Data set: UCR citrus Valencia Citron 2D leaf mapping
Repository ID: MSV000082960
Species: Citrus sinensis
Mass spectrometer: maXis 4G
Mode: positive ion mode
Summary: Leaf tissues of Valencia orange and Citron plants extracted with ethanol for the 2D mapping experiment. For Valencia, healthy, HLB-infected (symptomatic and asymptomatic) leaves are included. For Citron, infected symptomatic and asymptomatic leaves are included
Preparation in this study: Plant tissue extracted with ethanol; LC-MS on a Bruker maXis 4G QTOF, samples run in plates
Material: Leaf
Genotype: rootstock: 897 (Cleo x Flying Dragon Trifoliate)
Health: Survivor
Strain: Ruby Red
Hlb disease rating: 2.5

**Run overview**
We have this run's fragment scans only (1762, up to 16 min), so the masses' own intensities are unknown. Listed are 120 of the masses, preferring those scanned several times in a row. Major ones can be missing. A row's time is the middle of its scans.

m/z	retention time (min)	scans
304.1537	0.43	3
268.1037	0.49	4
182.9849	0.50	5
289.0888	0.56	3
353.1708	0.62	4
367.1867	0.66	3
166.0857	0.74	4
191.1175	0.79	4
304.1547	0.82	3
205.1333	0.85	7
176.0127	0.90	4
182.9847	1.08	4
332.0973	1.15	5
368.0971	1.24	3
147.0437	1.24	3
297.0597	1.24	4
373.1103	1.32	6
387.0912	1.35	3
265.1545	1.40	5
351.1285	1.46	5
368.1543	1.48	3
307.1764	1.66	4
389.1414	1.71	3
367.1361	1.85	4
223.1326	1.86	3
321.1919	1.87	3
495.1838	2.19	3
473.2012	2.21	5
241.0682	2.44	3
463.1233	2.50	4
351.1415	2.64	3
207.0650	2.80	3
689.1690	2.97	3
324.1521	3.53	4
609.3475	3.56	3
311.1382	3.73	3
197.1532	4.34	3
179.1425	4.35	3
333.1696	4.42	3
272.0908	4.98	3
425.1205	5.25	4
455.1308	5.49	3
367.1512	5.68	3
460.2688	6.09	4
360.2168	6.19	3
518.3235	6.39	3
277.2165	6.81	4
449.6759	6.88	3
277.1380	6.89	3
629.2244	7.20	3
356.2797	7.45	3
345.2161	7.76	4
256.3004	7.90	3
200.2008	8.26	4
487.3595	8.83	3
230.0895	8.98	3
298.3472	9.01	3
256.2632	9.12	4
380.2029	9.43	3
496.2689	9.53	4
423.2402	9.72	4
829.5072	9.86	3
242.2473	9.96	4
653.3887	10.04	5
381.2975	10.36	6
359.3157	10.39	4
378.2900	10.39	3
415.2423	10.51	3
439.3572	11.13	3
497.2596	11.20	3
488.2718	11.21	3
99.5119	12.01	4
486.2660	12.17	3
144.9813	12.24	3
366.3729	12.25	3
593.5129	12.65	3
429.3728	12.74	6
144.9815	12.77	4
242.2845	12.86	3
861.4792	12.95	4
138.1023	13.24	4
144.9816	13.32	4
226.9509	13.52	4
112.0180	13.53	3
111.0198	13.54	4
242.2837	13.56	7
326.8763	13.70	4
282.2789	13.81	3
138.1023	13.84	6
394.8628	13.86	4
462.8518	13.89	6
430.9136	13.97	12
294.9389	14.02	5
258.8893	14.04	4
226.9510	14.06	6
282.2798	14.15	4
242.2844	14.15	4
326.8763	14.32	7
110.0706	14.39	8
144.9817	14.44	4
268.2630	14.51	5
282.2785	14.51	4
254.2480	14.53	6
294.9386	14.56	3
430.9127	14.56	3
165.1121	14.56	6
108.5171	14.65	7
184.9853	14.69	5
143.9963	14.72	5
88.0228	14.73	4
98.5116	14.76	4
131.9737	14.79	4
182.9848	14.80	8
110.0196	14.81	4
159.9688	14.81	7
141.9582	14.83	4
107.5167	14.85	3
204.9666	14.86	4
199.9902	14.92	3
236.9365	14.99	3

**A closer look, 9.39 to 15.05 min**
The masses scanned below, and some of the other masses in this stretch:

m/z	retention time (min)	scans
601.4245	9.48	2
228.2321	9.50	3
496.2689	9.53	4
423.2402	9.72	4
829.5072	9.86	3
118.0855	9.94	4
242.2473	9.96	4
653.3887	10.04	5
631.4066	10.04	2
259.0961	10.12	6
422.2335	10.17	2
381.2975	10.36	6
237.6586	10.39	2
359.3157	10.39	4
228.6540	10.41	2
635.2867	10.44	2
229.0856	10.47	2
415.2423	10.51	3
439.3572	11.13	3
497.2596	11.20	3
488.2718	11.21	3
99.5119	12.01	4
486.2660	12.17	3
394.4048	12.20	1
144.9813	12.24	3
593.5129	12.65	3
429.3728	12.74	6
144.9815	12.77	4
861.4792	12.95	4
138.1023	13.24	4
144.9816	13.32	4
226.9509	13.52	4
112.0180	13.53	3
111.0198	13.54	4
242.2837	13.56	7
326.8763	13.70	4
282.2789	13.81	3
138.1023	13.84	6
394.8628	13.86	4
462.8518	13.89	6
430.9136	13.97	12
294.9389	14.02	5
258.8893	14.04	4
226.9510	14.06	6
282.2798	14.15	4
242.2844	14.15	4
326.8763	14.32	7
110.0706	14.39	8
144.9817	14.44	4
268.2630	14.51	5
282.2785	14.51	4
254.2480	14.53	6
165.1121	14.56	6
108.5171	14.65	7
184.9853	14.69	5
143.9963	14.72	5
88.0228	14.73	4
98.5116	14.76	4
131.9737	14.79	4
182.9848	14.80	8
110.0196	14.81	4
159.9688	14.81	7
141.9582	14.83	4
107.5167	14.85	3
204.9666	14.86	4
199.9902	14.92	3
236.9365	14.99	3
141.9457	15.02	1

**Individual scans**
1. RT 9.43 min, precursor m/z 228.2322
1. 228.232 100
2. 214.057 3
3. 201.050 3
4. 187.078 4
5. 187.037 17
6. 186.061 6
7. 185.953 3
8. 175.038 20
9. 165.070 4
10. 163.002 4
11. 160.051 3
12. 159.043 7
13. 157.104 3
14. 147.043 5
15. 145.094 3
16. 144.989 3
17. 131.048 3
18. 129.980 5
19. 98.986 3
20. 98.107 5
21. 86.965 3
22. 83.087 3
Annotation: Tentative composition C14H30NO+. This scan alone may not settle the call.

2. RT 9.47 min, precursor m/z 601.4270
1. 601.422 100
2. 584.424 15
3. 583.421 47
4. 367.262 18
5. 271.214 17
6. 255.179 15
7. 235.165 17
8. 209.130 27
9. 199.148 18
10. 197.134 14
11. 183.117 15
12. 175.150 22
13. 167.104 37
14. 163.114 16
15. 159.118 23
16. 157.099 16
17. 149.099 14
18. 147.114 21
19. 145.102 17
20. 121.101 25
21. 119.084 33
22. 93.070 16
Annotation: Tentative composition C40H57O4+.

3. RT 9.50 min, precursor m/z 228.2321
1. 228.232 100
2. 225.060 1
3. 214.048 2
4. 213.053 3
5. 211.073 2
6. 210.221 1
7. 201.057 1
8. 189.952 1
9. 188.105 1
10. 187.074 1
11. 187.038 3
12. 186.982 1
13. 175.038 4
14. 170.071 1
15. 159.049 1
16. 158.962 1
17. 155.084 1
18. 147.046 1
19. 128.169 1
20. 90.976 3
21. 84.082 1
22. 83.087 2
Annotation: Tentative composition C14H30NO+. This scan alone may not settle the call.

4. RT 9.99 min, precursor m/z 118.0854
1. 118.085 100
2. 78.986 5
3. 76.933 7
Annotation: Ion formula C5H12NO2+; adduct and structure open. This scan alone may not settle the call.

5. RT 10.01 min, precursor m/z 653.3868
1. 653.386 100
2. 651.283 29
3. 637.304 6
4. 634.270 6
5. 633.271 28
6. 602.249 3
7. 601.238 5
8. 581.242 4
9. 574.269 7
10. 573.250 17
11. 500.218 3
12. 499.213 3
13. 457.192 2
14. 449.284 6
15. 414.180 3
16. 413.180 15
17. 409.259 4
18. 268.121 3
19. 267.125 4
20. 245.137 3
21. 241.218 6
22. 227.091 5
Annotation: Ion formula C33H58NaO11+; adduct and structure open. This scan alone may not settle the call.

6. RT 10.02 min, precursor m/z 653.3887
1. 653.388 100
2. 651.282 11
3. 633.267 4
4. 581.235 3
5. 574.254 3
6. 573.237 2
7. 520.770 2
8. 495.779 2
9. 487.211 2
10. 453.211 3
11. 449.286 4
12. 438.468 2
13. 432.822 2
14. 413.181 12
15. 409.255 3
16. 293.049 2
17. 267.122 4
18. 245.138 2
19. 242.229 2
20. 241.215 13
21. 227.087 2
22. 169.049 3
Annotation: Ion C33H58NaO11+, likely [M+Na]+ of C33H58O11; structure open. This scan alone may not settle the call.
Fragment ions:
169.049 C8H9O4+
241.215 C15H29O2+
245.138 C12H21O5+
453.211 C21H34NaO9+
487.211 C21H36NaO11+
653.388 precursor

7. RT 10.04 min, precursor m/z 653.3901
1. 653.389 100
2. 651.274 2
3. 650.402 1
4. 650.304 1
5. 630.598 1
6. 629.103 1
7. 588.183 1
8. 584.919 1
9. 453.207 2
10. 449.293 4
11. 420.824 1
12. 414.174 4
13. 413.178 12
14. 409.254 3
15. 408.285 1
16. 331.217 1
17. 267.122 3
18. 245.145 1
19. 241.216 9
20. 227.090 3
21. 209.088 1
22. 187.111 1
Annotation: Ion C33H58NaO11+, likely [M+Na]+ of C33H58O11; structure open. This scan alone may not settle the call.
Fragment ions:
241.216 C15H29O2+
409.254 C21H38NaO6+
449.293 C26H41O6+
453.207 C21H34NaO9+
653.389 precursor

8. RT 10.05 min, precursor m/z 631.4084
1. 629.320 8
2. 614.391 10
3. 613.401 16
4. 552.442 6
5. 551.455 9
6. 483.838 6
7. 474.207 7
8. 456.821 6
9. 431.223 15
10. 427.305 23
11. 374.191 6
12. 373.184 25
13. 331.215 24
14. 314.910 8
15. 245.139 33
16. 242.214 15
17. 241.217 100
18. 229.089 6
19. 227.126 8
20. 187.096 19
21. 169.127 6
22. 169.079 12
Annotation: Comes out with scan 6, and together they fit one molecule, C33H58O11, as [M+Na]+ there and [M+H]+ here. That would make the ion C33H59O11+.
Fragment ions:
187.096 C9H15O4+
227.126 C12H19O4+
241.217 C15H29O2+
245.139 C12H21O5+
373.184 C18H29O8+
427.305 C24H43O6+
431.223 C21H35O9+

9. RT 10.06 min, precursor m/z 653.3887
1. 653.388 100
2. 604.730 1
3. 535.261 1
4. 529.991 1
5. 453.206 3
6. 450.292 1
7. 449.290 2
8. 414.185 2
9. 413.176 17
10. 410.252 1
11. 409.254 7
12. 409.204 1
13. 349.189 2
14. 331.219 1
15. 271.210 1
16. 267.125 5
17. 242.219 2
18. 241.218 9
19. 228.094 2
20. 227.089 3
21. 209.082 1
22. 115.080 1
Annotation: Ion C33H58NaO11+, likely [M+Na]+ of C33H58O11; structure open.
Fragment ions:
209.082 C11H13O4+
241.218 C15H29O2+
267.125 C14H19O5+
409.254 C21H38NaO6+
413.176 C18H30NaO9+
453.206 C21H34NaO9+
653.388 precursor

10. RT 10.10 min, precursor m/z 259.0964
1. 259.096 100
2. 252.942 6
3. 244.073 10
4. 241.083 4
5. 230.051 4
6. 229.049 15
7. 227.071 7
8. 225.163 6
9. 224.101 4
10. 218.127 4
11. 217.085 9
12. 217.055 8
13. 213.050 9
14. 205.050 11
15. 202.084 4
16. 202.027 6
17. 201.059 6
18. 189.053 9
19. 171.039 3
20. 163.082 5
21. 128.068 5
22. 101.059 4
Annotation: Ion formula C15H15O4+; adduct and structure open.

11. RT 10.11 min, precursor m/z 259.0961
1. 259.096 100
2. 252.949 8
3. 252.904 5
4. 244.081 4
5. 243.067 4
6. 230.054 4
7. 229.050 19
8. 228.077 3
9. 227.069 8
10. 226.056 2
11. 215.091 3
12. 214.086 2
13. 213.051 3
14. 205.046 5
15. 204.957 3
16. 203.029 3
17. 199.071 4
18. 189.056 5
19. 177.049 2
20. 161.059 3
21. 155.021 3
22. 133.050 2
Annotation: Ion formula C15H15O4+; adduct and structure open.

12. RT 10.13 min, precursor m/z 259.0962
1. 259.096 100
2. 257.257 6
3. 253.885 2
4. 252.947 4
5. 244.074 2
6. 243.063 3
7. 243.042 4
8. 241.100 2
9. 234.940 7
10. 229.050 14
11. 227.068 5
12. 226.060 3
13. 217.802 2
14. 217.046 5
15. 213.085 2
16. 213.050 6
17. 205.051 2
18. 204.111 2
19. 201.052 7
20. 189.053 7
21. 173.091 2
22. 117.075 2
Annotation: Ion formula C15H15O4+; adduct and structure open.

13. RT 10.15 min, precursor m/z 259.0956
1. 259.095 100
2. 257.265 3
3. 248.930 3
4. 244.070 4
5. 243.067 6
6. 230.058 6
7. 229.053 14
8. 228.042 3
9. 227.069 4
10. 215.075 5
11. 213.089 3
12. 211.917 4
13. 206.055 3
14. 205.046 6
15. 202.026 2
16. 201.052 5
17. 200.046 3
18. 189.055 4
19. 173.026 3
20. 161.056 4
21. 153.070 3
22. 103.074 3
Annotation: Ion C15H15O4+, likely [M+H]+ of C15H14O4; structure open.

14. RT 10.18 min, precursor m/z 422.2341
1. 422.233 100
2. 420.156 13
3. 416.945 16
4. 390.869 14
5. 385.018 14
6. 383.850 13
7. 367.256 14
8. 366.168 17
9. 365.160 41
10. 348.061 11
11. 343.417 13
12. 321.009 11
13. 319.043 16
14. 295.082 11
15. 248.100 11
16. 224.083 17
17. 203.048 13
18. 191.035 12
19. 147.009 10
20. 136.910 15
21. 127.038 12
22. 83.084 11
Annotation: Ranked ion formulas (unconfirmed): C26H32NO4+ 0.12.

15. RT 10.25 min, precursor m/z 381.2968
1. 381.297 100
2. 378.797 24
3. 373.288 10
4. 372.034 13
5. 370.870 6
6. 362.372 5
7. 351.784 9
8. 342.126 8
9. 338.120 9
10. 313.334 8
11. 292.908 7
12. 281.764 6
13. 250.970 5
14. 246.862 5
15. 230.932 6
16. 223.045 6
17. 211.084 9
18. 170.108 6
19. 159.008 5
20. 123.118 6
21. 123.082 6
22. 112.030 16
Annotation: Tentative composition C23H41O4+. This scan alone may not settle the call.

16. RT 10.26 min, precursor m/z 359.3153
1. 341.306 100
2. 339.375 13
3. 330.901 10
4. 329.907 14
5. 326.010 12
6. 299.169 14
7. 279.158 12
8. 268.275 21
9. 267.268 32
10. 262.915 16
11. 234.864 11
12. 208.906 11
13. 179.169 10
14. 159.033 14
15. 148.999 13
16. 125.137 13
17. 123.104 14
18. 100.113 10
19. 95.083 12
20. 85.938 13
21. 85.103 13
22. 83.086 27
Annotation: A weak lead: MG 18:0, C21H42O4, [M+H]+. Some main peaks are unassigned, so the spectrum may be mixed.

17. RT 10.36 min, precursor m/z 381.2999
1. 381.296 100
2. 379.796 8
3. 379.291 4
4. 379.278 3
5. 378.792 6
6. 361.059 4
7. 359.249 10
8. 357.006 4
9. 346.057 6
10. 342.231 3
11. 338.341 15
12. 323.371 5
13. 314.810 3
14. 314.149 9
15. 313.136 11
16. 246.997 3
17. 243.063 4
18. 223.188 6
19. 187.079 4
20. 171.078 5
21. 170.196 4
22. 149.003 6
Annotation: Comes out with scan 16, and together they fit one molecule, C21H42O4, as [M+H]+ there and [M+Na]+ here. That would make the ion C21H42NaO4+.

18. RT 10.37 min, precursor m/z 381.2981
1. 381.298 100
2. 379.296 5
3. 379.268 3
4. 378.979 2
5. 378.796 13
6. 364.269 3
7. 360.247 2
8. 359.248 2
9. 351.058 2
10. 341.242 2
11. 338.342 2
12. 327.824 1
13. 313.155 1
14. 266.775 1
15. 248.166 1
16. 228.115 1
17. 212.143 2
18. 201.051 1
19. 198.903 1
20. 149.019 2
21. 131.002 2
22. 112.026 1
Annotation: Comes out with scan 16, and the two masses fit one molecule, C21H42O4, as [M+H]+ there and [M+Na]+ here. The ion is then C21H42NaO4+.

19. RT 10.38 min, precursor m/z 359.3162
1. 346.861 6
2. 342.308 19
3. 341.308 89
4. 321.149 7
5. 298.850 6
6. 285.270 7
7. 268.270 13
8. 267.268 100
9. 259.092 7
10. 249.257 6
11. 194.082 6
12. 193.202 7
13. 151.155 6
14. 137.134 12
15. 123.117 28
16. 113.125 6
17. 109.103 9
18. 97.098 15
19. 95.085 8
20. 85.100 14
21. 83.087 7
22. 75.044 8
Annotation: A weak lead: MG 18:0, C21H42O4, [M+H]+. This scan alone may not settle the call.
Fragment ions:
75.044 C3H7O2+
83.087 C6H11+
85.100 C6H13+
95.085 C7H11+
123.117 C9H15+
137.134 C10H17+
249.257 C18H33+
267.268 C18H35O+

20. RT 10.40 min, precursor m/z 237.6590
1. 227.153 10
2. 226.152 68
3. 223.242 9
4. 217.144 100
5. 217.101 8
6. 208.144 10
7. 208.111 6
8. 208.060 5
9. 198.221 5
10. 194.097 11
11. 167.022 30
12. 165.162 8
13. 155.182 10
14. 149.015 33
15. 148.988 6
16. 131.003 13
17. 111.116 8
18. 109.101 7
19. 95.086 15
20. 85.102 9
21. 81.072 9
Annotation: No annotation.

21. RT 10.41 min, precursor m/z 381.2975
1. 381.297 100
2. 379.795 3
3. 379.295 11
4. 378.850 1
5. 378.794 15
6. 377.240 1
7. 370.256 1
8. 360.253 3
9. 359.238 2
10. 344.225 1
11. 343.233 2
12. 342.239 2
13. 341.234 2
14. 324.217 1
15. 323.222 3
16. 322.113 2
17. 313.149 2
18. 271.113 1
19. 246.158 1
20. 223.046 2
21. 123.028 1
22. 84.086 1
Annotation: Comes out with scan 16, and together they fit one molecule, C21H42O4, as [M+H]+ there and [M+Na]+ here. That would make the ion C21H42NaO4+.

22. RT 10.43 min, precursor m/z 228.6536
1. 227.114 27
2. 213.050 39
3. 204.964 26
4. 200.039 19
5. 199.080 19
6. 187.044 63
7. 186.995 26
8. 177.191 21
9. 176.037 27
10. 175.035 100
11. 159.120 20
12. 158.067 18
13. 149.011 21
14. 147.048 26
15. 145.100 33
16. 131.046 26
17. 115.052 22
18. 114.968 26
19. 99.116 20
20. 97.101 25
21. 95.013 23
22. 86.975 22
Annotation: Unknown.

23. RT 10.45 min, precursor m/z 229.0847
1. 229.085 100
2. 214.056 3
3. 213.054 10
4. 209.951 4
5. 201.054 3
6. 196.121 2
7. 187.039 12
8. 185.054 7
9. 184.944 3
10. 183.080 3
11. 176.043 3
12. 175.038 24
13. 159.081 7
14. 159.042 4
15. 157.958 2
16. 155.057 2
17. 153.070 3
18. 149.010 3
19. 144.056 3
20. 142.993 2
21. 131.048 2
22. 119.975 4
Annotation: Ion C14H13O3+, likely [M+H]+ of C14H12O3; structure open.
Fragment ions:
131.048 C9H7O+
153.070 C12H9+
159.081 C11H11O+
175.038 C10H7O3+
183.080 C13H11O+
187.039 C11H7O3+
201.054 C12H9O3+
213.054 C13H9O3+
229.085 precursor
Chance of each structure:
angenomalin, C=C(C)C1Cc2c(ccc3ccc(=O)oc23)O1 as [M+H]+, p=0.13
Marmesin, CC(C)(O)C1Cc2cc3ccc(=O)oc3cc2O1 as [M+H-H2O]+, p=0.07
something else, p=0.80

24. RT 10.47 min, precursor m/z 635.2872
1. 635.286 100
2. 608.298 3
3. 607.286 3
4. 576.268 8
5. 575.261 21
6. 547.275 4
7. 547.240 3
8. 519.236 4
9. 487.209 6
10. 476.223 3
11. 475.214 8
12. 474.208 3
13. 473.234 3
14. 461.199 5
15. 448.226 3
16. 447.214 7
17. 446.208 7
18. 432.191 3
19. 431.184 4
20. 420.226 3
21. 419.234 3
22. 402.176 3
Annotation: Ion C37H39N4O6+, likely [M+H]+ of C37H38N4O6; structure open. This scan alone may not settle the call.
Fragment ions:
420.226 C25H30N3O3+
432.191 C25H26N3O4+
473.234 C31H29N4O+
474.208 C32H28NO3+
476.223 C32H30NO3+
575.261 C35H35N4O4+
607.286 C36H39N4O5+
635.286 precursor

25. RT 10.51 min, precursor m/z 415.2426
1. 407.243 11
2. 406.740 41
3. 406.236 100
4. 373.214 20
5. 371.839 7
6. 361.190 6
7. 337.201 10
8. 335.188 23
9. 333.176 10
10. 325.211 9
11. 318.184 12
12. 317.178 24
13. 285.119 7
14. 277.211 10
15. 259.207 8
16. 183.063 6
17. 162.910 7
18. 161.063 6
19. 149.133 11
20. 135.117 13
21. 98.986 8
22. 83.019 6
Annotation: Low-mass fragments fit 149.133 C11H17+, 135.117 C10H15+.

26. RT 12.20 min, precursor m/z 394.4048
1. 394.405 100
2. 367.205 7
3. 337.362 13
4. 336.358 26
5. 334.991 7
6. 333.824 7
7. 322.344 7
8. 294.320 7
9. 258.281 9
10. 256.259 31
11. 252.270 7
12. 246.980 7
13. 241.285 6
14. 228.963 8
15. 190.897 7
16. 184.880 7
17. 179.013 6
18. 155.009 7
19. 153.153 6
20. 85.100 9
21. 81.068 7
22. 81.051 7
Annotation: Low-mass fragments fit 85.100 C6H13+.

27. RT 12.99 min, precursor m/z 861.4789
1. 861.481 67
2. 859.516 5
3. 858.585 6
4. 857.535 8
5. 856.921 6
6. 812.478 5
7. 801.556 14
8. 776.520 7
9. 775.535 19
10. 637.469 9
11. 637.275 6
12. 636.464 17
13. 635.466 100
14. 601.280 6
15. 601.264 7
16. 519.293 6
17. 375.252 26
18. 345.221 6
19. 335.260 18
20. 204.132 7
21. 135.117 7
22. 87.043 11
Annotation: Low-mass fragments fit 135.117 C10H15+, 87.043 C4H7O2+.

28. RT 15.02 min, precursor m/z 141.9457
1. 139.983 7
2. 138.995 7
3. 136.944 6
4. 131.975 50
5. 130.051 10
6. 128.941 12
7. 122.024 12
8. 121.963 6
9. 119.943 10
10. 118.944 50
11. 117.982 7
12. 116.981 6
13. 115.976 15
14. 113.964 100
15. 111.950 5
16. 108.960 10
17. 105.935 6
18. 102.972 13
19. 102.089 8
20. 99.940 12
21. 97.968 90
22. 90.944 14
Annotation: Likely inorganic or metal-containing ion.

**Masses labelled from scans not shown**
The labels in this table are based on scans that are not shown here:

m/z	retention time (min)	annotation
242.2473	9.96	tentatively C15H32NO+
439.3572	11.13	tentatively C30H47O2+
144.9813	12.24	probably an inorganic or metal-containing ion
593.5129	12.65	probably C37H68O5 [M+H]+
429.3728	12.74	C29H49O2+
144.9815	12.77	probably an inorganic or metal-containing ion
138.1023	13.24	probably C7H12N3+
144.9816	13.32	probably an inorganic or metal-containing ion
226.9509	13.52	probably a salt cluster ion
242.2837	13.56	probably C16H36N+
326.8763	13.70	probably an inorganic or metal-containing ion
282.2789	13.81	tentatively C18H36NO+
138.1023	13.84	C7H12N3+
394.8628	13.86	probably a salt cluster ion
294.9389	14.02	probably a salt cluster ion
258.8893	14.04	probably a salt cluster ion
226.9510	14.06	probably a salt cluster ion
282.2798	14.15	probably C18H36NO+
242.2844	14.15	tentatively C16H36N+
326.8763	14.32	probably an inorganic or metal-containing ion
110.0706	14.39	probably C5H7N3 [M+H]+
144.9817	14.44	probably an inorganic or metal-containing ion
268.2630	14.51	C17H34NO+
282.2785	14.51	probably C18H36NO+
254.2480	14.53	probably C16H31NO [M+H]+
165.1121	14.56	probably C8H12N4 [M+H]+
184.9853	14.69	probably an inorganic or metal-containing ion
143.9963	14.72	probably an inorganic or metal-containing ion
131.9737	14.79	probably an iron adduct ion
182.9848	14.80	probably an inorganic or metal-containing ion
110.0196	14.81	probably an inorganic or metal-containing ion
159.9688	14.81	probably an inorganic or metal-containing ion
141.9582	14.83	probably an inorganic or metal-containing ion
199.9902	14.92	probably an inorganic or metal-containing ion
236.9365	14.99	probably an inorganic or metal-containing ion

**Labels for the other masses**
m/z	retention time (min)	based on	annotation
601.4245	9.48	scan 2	tentatively C40H57O4+
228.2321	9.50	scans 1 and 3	tentatively C14H30NO+
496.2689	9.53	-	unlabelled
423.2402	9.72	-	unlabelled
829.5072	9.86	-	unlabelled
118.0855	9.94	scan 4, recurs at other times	probably C5H12NO2+ (perhaps background, or a peak's tail)
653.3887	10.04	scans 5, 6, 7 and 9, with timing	probably [M+Na]+ of the molecule that gives 631.4066 (C33H58O11)
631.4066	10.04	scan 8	probably C33H58O11 [M+H]+
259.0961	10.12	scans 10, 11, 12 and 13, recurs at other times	probably C15H14O4 [M+H]+ (perhaps background, or a peak's tail)
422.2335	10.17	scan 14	unlabelled
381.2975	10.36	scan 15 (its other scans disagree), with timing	tentatively C23H41O4+, though it may just be [M+Na]+ of the molecule that gives 359.3157 (tentatively MG 18:0)
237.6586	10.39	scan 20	unlabelled
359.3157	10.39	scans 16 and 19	tentatively MG 18:0, C21H42O4 [M+H]+ (the spectrum may be mixed)
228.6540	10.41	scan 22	unlabelled
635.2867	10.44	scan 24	probably C37H38N4O6 [M+H]+
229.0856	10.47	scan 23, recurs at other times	probably C14H12O3 [M+H]+ (perhaps background, or a peak's tail)
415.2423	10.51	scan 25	unlabelled
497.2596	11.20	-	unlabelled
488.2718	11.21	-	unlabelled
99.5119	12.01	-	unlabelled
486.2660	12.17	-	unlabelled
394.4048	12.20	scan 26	unlabelled
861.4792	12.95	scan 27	unlabelled
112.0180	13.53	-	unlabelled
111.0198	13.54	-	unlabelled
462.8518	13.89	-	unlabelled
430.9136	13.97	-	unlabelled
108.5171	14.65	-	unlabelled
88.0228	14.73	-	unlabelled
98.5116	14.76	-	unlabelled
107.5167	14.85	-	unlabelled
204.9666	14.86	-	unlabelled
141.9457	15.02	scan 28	probably an inorganic or metal-containing ion

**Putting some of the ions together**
- At 10.04 min, 2 masses probably come from one molecule, C33H58O11: 631.4066 [M+H]+ and 653.3887 [M+Na]+.